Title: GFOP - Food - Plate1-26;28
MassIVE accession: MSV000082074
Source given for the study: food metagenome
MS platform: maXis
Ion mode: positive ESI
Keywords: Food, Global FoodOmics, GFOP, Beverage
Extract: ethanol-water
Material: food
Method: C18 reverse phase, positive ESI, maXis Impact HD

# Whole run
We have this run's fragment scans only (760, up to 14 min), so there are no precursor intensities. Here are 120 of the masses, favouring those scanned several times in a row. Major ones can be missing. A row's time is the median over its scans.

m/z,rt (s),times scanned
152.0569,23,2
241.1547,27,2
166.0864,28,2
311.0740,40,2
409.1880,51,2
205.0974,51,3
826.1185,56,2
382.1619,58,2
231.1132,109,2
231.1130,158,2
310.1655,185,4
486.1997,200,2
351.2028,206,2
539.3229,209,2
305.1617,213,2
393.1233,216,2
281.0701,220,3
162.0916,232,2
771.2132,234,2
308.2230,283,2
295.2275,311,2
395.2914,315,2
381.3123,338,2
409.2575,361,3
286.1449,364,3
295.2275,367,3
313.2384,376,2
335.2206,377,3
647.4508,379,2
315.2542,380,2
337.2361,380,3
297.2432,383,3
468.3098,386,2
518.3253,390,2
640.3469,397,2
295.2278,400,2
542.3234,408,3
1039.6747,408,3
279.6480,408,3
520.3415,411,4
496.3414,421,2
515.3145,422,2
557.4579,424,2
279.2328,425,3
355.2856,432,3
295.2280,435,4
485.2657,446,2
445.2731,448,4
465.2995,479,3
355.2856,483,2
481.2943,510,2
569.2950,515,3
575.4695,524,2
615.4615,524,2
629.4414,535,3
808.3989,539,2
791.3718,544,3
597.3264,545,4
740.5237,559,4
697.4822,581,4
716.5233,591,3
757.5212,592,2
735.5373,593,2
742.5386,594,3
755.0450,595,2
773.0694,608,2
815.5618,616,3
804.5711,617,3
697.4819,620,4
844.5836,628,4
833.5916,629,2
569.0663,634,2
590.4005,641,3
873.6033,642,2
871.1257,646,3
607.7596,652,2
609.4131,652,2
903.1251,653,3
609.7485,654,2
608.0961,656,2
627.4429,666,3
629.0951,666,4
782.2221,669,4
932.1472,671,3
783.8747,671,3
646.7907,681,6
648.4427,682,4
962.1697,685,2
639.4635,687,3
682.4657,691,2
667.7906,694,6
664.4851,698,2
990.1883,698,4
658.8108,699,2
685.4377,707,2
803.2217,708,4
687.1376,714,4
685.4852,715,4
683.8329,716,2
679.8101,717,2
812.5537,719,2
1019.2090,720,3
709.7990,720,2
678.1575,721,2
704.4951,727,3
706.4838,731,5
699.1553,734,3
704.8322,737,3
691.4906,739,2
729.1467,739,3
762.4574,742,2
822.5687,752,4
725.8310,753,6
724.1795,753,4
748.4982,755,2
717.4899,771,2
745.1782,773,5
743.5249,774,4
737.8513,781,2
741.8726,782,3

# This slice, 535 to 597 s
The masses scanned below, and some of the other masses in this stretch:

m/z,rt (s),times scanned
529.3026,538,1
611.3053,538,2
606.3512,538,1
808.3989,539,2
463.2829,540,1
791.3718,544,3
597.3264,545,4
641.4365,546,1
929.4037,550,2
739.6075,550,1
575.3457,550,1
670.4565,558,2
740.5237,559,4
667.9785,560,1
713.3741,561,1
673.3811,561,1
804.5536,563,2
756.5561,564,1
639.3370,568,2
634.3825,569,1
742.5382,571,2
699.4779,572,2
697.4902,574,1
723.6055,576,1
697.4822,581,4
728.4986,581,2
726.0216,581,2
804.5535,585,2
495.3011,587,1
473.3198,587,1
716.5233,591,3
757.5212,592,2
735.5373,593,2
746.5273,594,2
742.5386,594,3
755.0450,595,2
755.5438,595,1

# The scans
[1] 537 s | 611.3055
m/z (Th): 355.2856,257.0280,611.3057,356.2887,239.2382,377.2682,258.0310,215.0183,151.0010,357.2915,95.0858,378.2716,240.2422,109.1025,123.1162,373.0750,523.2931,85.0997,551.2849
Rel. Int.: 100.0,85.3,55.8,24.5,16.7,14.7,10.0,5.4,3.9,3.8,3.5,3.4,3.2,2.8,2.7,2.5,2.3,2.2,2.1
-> C29H48NaO12+; most likely C29H48O12 as [M+Na]+. No structure assigned. (p = 0.91). Likely class: Carboxylic acids and derivatives.
Chance of each structure for C29H48O12 [M+Na]+:
- CCCCCCCCCCCCCCCC(=O)OCC(COC(=O)C(OC(C)=O)C(OC(C)=O)C(=O)O)OC(C)=O (in silico) (16%)
- CCCCCCCCCCCCCCCC(=O)OC(COC(C)=O)COC(=O)C(OC(C)=O)C(OC(C)=O)C(=O)O (in silico) (5%)
- other (79%)

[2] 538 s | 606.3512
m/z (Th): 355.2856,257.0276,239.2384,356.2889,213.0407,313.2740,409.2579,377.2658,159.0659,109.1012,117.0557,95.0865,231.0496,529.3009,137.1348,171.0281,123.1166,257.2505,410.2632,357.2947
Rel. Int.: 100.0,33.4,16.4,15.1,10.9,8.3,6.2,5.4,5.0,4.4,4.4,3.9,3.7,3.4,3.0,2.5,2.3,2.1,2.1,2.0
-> Appears at about the same time as scan 1, and together they fit one molecule, C29H48O12, as [M+Na]+ there and [M+NH4]+ here. The ion is then C29H52NO12+.

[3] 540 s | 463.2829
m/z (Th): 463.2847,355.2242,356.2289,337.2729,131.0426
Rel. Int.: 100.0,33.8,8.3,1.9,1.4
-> [M+Na]+ of C28H40O4; best candidate, uncertain: Jiangxienone, CC(C)C(C)C=CC(C)C1CCC2C(=CC(=O)OC3(C)CCC=CC3=O)C(=O)CCC21C. (p = 0.52). Likely class: Prenol lipids.
Chance of each structure for C28H40O4 [M+Na]+:
- Jiangxienone, CC(C)C(C)C=CC(C)C1CCC2C(=CC(=O)OC3(C)CCC=CC3=O)C(=O)CCC21C (52%)
- CC(C)C(C)CCC(C)C1C=CC2C(=CC(=O)OC3(C)CCC=CC3=O)C(=O)CCC21C (in silico) (4%)
- other (44%)

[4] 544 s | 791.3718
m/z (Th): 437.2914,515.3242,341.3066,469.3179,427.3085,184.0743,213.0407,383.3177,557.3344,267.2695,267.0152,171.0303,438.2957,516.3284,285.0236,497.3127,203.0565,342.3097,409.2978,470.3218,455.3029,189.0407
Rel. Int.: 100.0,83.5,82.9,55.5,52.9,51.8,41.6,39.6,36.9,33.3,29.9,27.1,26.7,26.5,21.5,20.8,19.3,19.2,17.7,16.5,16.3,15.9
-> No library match. No confident formula.

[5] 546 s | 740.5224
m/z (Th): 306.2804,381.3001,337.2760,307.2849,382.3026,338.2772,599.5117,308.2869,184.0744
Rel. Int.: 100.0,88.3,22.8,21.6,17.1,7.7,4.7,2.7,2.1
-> [M+H]+ of C41H74NO8P; a weak lead is LNAPE 18:2/N-18:2, CCCCCC=CCC=CCCCCCCCC(=O)NCCOP(=O)(O)OCC(O)COC(=O)CCCCCCCC=CCC=CCCCCC or something close to it. (p = 0.63) Likely class: Glycerophospholipids.

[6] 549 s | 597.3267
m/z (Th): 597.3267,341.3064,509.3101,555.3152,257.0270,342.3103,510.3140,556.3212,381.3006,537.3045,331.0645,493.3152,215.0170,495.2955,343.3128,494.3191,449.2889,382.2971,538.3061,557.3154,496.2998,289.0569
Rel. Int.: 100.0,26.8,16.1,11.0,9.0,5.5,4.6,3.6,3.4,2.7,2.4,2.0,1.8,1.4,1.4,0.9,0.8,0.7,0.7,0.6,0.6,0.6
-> C29H50NaO11+; most likely C29H50O11 as [M+Na]+. No structure assigned. (p = 0.97). Likely class: Carboxylic acids and derivatives.
Chance of each structure for C29H50O11 [M+Na]+:
- CCCCCCCCCCCCCCCCCC(=O)OCC(O)COC(=O)C(OC(C)=O)C(OC(C)=O)C(=O)O (27%)
- CCCCCCCCCCCCCCCCCC(=O)OCC(O)COC(=O)C(OC(C)=O)C(OCC=O)C(=O)O (10%)
- CCCCCCCCCCCCCCCCCC(=O)OCC(CO)OC(=O)C(OC(C)=O)C(OC(C)=O)C(=O)O (6%)
- other (57%)

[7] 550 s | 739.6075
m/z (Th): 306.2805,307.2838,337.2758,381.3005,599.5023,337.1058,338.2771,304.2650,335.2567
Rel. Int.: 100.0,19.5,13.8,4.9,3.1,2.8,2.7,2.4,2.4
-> Ion formula probably C42H84NaO8+. This scan alone may not settle the call. Some main peaks are unassigned, so the spectrum may be mixed.

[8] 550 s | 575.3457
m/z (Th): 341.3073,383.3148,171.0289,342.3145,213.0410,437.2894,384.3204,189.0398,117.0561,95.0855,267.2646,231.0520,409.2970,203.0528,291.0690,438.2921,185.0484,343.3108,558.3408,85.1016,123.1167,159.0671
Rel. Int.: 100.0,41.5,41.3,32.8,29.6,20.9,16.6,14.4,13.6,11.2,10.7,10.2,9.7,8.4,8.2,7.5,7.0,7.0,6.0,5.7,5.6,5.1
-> C29H51O11+; most likely C29H50O11 as [M+H]+. No structure assigned. (p = 1.00). Likely class: Carboxylic acids and derivatives.
Chance of each structure for C29H50O11 [M+H]+:
- CCCCCCCCCCCCCCCCCC(=O)OCC(O)COC(=O)C(OC(C)=O)C(OC(C)=O)C(=O)O (8%)
- CCCCCCCCCCCCCCCCCC(=O)OCC(CO)OC(=O)C(OC(C)=O)C(OC(C)=O)C(=O)O (7%)
- CCCCCCCCCCCCCCCCCC(=O)OCC(COC(C)=O)OC(=O)CC(O)(CC(=O)O)C(=O)O (in silico) (4%)
- CCCCCCCCCCCCCCCCCC(=O)OCC(COC(=O)CC(O)(CC(=O)O)C(=O)O)OC(C)=O (in silico) (3%)
- other (78%)

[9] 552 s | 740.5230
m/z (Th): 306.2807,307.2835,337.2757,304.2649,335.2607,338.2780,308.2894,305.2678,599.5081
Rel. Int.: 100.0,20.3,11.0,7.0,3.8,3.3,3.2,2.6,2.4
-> Likely LNAPE 18:2/N-18:2, CCCCCC=CCC=CCCCCCCCC(=O)NCCOP(=O)(O)OCC(O)COC(=O)CCCCCCCC=CCC=CCCCCC or a close isomer (C41H74NO8P, [M+H]+). (p = 0.73) Likely class: Glycerophospholipids.

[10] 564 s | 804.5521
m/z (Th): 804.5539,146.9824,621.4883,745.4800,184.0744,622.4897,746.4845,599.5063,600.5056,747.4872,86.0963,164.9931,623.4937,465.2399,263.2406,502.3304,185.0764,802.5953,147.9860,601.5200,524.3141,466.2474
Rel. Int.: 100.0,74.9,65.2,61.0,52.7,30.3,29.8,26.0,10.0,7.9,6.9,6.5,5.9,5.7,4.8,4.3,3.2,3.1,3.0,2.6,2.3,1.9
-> A weak lead: PC 36:4, C44H80NO8P, [M+Na]+. (p = 0.61)

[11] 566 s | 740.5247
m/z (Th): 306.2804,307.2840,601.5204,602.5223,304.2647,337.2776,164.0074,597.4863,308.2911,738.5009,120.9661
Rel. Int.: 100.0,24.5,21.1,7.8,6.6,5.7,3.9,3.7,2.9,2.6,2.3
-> Likely LNAPE 18:2/N-18:2, CCCCCC=CCC=CCCCCCCCC(=O)NCCOP(=O)(O)OCC(O)COC(=O)CCCCCCCC=CCC=CCCCCC or a close isomer (C41H74NO8P, [M+H]+). (p = 0.77) Likely class: Glycerophospholipids.

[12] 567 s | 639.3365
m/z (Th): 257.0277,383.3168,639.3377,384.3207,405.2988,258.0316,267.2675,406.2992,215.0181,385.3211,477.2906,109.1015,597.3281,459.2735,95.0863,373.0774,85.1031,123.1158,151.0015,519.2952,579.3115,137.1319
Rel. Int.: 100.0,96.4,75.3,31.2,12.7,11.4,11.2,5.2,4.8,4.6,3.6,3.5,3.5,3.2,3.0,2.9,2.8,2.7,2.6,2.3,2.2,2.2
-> [M+Na]+ of C31H52O12; a weak lead is CCCCCCCCCCCCCCCCCC(=O)OCC(COC(=O)C(OC(C)=O)C(OC(C)=O)C(=O)O)OC(C)=O or something close to it. (p = 0.63) Likely class: Carboxylic acids and derivatives.

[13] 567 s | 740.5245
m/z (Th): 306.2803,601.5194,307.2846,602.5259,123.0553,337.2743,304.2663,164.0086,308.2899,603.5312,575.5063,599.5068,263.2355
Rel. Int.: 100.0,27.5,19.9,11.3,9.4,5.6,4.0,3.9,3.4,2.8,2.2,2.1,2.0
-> Likely LNAPE 18:2/N-18:2, CCCCCC=CCC=CCCCCCCCC(=O)NCCOP(=O)(O)OCC(O)COC(=O)CCCCCCCC=CCC=CCCCCC or a close isomer (C41H74NO8P, [M+H]+). (p = 0.76) Likely class: Glycerophospholipids.

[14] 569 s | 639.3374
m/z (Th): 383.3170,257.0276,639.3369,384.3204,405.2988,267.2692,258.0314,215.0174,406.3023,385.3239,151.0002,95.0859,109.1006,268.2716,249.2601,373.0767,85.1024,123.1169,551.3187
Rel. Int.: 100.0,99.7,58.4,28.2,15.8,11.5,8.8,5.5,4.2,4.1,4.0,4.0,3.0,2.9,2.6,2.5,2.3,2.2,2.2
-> [M+Na]+ of C31H52O12; a weak lead is CCCCCCCCCCCCCCCCCC(=O)OCC(COC(=O)C(OC(C)=O)C(OC(C)=O)C(=O)O)OC(C)=O or something close to it. (p = 0.63) Likely class: Carboxylic acids and derivatives.

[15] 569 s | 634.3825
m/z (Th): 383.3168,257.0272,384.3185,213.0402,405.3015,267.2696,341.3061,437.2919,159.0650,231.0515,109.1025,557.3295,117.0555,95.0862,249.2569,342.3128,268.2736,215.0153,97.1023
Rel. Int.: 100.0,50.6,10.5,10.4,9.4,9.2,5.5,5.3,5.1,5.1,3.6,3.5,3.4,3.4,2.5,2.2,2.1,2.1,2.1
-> Comes out with scan 12, and the two masses fit one molecule, C31H52O12, as [M+Na]+ there and [M+NH4]+ here. So this ion is probably C31H56NO12+.
Chance of each structure for C31H52O12 [M+NH4]+:
- CCCCCCCCCCCCCCCCCC(=O)OCC(COC(=O)C(OC(C)=O)C(OC(C)=O)C(=O)O)OC(C)=O (45%)
- CCCCCCCCCCCCCCCCCC(=O)OCC(COC(C)=O)OC(=O)C(OC(C)=O)C(OC(C)=O)C(=O)O (in silico) (3%)
- other (52%)

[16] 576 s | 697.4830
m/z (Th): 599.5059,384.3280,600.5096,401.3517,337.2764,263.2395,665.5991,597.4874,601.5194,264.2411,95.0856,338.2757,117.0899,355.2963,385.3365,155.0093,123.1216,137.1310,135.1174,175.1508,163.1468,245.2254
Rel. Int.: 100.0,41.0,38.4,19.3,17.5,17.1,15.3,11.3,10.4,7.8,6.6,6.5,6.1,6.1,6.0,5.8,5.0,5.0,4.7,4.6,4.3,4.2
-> Ion formula probably C39H70O8P+.

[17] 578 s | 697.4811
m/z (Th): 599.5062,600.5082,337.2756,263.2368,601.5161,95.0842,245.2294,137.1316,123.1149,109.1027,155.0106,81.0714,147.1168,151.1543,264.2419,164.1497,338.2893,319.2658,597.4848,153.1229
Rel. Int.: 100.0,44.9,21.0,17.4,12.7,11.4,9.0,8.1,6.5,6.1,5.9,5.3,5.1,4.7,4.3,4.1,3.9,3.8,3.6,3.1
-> C39H70O8P+; most likely C39H69O8P as [M+H]+. No structure assigned. (p = 0.85) Likely class: Glycerophospholipids. This scan alone may not settle the call.

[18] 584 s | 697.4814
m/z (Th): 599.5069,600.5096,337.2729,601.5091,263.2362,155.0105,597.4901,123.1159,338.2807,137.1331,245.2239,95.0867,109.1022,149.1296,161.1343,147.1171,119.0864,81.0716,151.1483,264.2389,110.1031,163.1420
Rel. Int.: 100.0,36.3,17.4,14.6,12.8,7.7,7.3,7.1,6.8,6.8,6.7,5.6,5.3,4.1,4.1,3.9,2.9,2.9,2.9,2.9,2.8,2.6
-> C39H70O8P+; most likely C39H69O8P as [M+H]+. No structure assigned. (p = 0.85) Likely class: Glycerophospholipids. This scan alone may not settle the call.

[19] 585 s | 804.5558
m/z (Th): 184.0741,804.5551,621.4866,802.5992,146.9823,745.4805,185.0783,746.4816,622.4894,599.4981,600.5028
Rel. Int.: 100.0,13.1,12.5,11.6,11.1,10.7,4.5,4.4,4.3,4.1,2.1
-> Lipid PC 38:7 (C46H78NO8P, [M+H]+); chains and positions are not fixed. (p = 0.94)

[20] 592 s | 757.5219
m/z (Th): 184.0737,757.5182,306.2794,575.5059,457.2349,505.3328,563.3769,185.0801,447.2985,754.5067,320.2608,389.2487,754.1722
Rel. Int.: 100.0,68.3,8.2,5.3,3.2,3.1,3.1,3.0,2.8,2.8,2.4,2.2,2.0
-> Ion formula probably C41H75NO9P+. The selected precursor is its M+1 isotope peak. (p = 0.74)

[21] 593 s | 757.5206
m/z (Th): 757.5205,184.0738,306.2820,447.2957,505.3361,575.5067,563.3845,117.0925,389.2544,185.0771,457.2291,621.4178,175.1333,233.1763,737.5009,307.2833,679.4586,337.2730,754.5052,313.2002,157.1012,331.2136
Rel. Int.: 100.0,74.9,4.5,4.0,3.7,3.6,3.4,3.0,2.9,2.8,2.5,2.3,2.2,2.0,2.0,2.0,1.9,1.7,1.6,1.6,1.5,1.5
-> Ion formula probably C41H75NO9P+. The selected precursor is its M+1 isotope peak. (p = 0.56)

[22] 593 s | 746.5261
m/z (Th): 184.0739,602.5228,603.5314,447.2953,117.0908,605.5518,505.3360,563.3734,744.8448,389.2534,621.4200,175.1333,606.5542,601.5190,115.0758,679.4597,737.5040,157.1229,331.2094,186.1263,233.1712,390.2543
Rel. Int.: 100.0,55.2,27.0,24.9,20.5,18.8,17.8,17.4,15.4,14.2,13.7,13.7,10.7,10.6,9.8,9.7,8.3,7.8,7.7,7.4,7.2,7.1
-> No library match. No confident formula. By mass alone: 157.1229 C9H17O2+, 115.0758 C6H11O2+.

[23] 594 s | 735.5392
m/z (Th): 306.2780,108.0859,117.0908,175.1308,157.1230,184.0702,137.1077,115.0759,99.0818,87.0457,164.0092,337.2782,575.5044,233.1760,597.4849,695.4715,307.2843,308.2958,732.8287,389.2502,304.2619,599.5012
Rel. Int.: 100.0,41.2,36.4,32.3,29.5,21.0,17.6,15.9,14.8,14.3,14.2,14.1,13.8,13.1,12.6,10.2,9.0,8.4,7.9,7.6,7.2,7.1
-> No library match. No confident formula. By mass alone: 157.1230 C9H17O2+, 137.1077 C8H13N2+, 115.0759 C6H11O2+.

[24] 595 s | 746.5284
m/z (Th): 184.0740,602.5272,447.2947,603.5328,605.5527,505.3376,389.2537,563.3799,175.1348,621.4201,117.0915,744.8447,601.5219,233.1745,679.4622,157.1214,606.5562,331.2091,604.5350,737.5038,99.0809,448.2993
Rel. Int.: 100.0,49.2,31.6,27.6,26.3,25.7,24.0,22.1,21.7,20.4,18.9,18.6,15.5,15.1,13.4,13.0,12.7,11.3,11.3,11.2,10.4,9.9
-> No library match. No confident formula. By mass alone: 117.0915 C6H13O2+, 99.0809 C6H11O+.

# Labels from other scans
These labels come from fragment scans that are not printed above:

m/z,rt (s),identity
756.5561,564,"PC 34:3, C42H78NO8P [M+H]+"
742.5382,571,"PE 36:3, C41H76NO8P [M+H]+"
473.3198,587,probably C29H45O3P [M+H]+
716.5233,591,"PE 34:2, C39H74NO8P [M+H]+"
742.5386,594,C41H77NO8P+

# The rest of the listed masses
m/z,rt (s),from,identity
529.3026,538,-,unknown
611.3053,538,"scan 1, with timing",probably [M+Na]+ of the molecule that gives 606.3512 (C29H48O12)
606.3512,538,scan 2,probably C29H48O12 [M+NH4]+
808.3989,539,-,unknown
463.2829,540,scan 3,"tentatively Jiangxienone, C28H40O4 [M+Na]+"
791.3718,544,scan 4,unknown
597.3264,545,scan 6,probably C29H50O11 [M+Na]+
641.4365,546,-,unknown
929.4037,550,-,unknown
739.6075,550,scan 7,tentatively C42H84NaO8+ (the spectrum may be mixed)
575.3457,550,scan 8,probably C29H50O11 [M+H]+
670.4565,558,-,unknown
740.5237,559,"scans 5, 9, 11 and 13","likely LNAPE 18:2/N-18:2 or an isomer, C41H74NO8P [M+H]+"
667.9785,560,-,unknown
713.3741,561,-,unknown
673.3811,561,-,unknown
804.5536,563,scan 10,"tentatively PC 36:4, C44H80NO8P [M+Na]+"
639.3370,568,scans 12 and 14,"tentatively CCCCCCCCCCCCCCCCCC(=O)OCC(COC(=O)C(OC(C)=O)C(OC(C)=O)C(=O)O)OC(C)=O or an isomer, C31H52O12 [M+Na]+"
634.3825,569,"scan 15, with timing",probably [M+NH4]+ of the molecule that gives 639.3370 (C31H52O12)
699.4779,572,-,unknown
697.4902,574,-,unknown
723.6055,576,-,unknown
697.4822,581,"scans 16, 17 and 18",probably C39H69O8P [M+H]+
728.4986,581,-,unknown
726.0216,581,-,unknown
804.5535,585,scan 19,"PC 38:7, C46H78NO8P [M+H]+"
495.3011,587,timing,probably [M+Na]+ of the molecule that gives 473.3198 (C29H45O3P)
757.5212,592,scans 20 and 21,perhaps an isotope peak of C41H75NO9P+
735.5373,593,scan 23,unknown
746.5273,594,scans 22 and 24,unknown
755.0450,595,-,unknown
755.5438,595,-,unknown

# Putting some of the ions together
- At 538 s, 2 masses probably come from one molecule, C29H48O12: 606.3512 [M+NH4]+ and 611.3053 [M+Na]+.
- At 568 s, 2 masses probably come from one molecule, tentatively CCCCCCCCCCCCCCCCCC(=O)OCC(COC(=O)C(OC(C)=O)C(OC(C)=O)C(=O)O)OC(C)=O or an isomer (C31H52O12): 639.3370 [M+Na]+ and 634.3825 [M+NH4]+.
- At 587 s, 2 masses probably come from one molecule, C29H45O3P: 473.3198 [M+H]+ and 495.3011 [M+Na]+.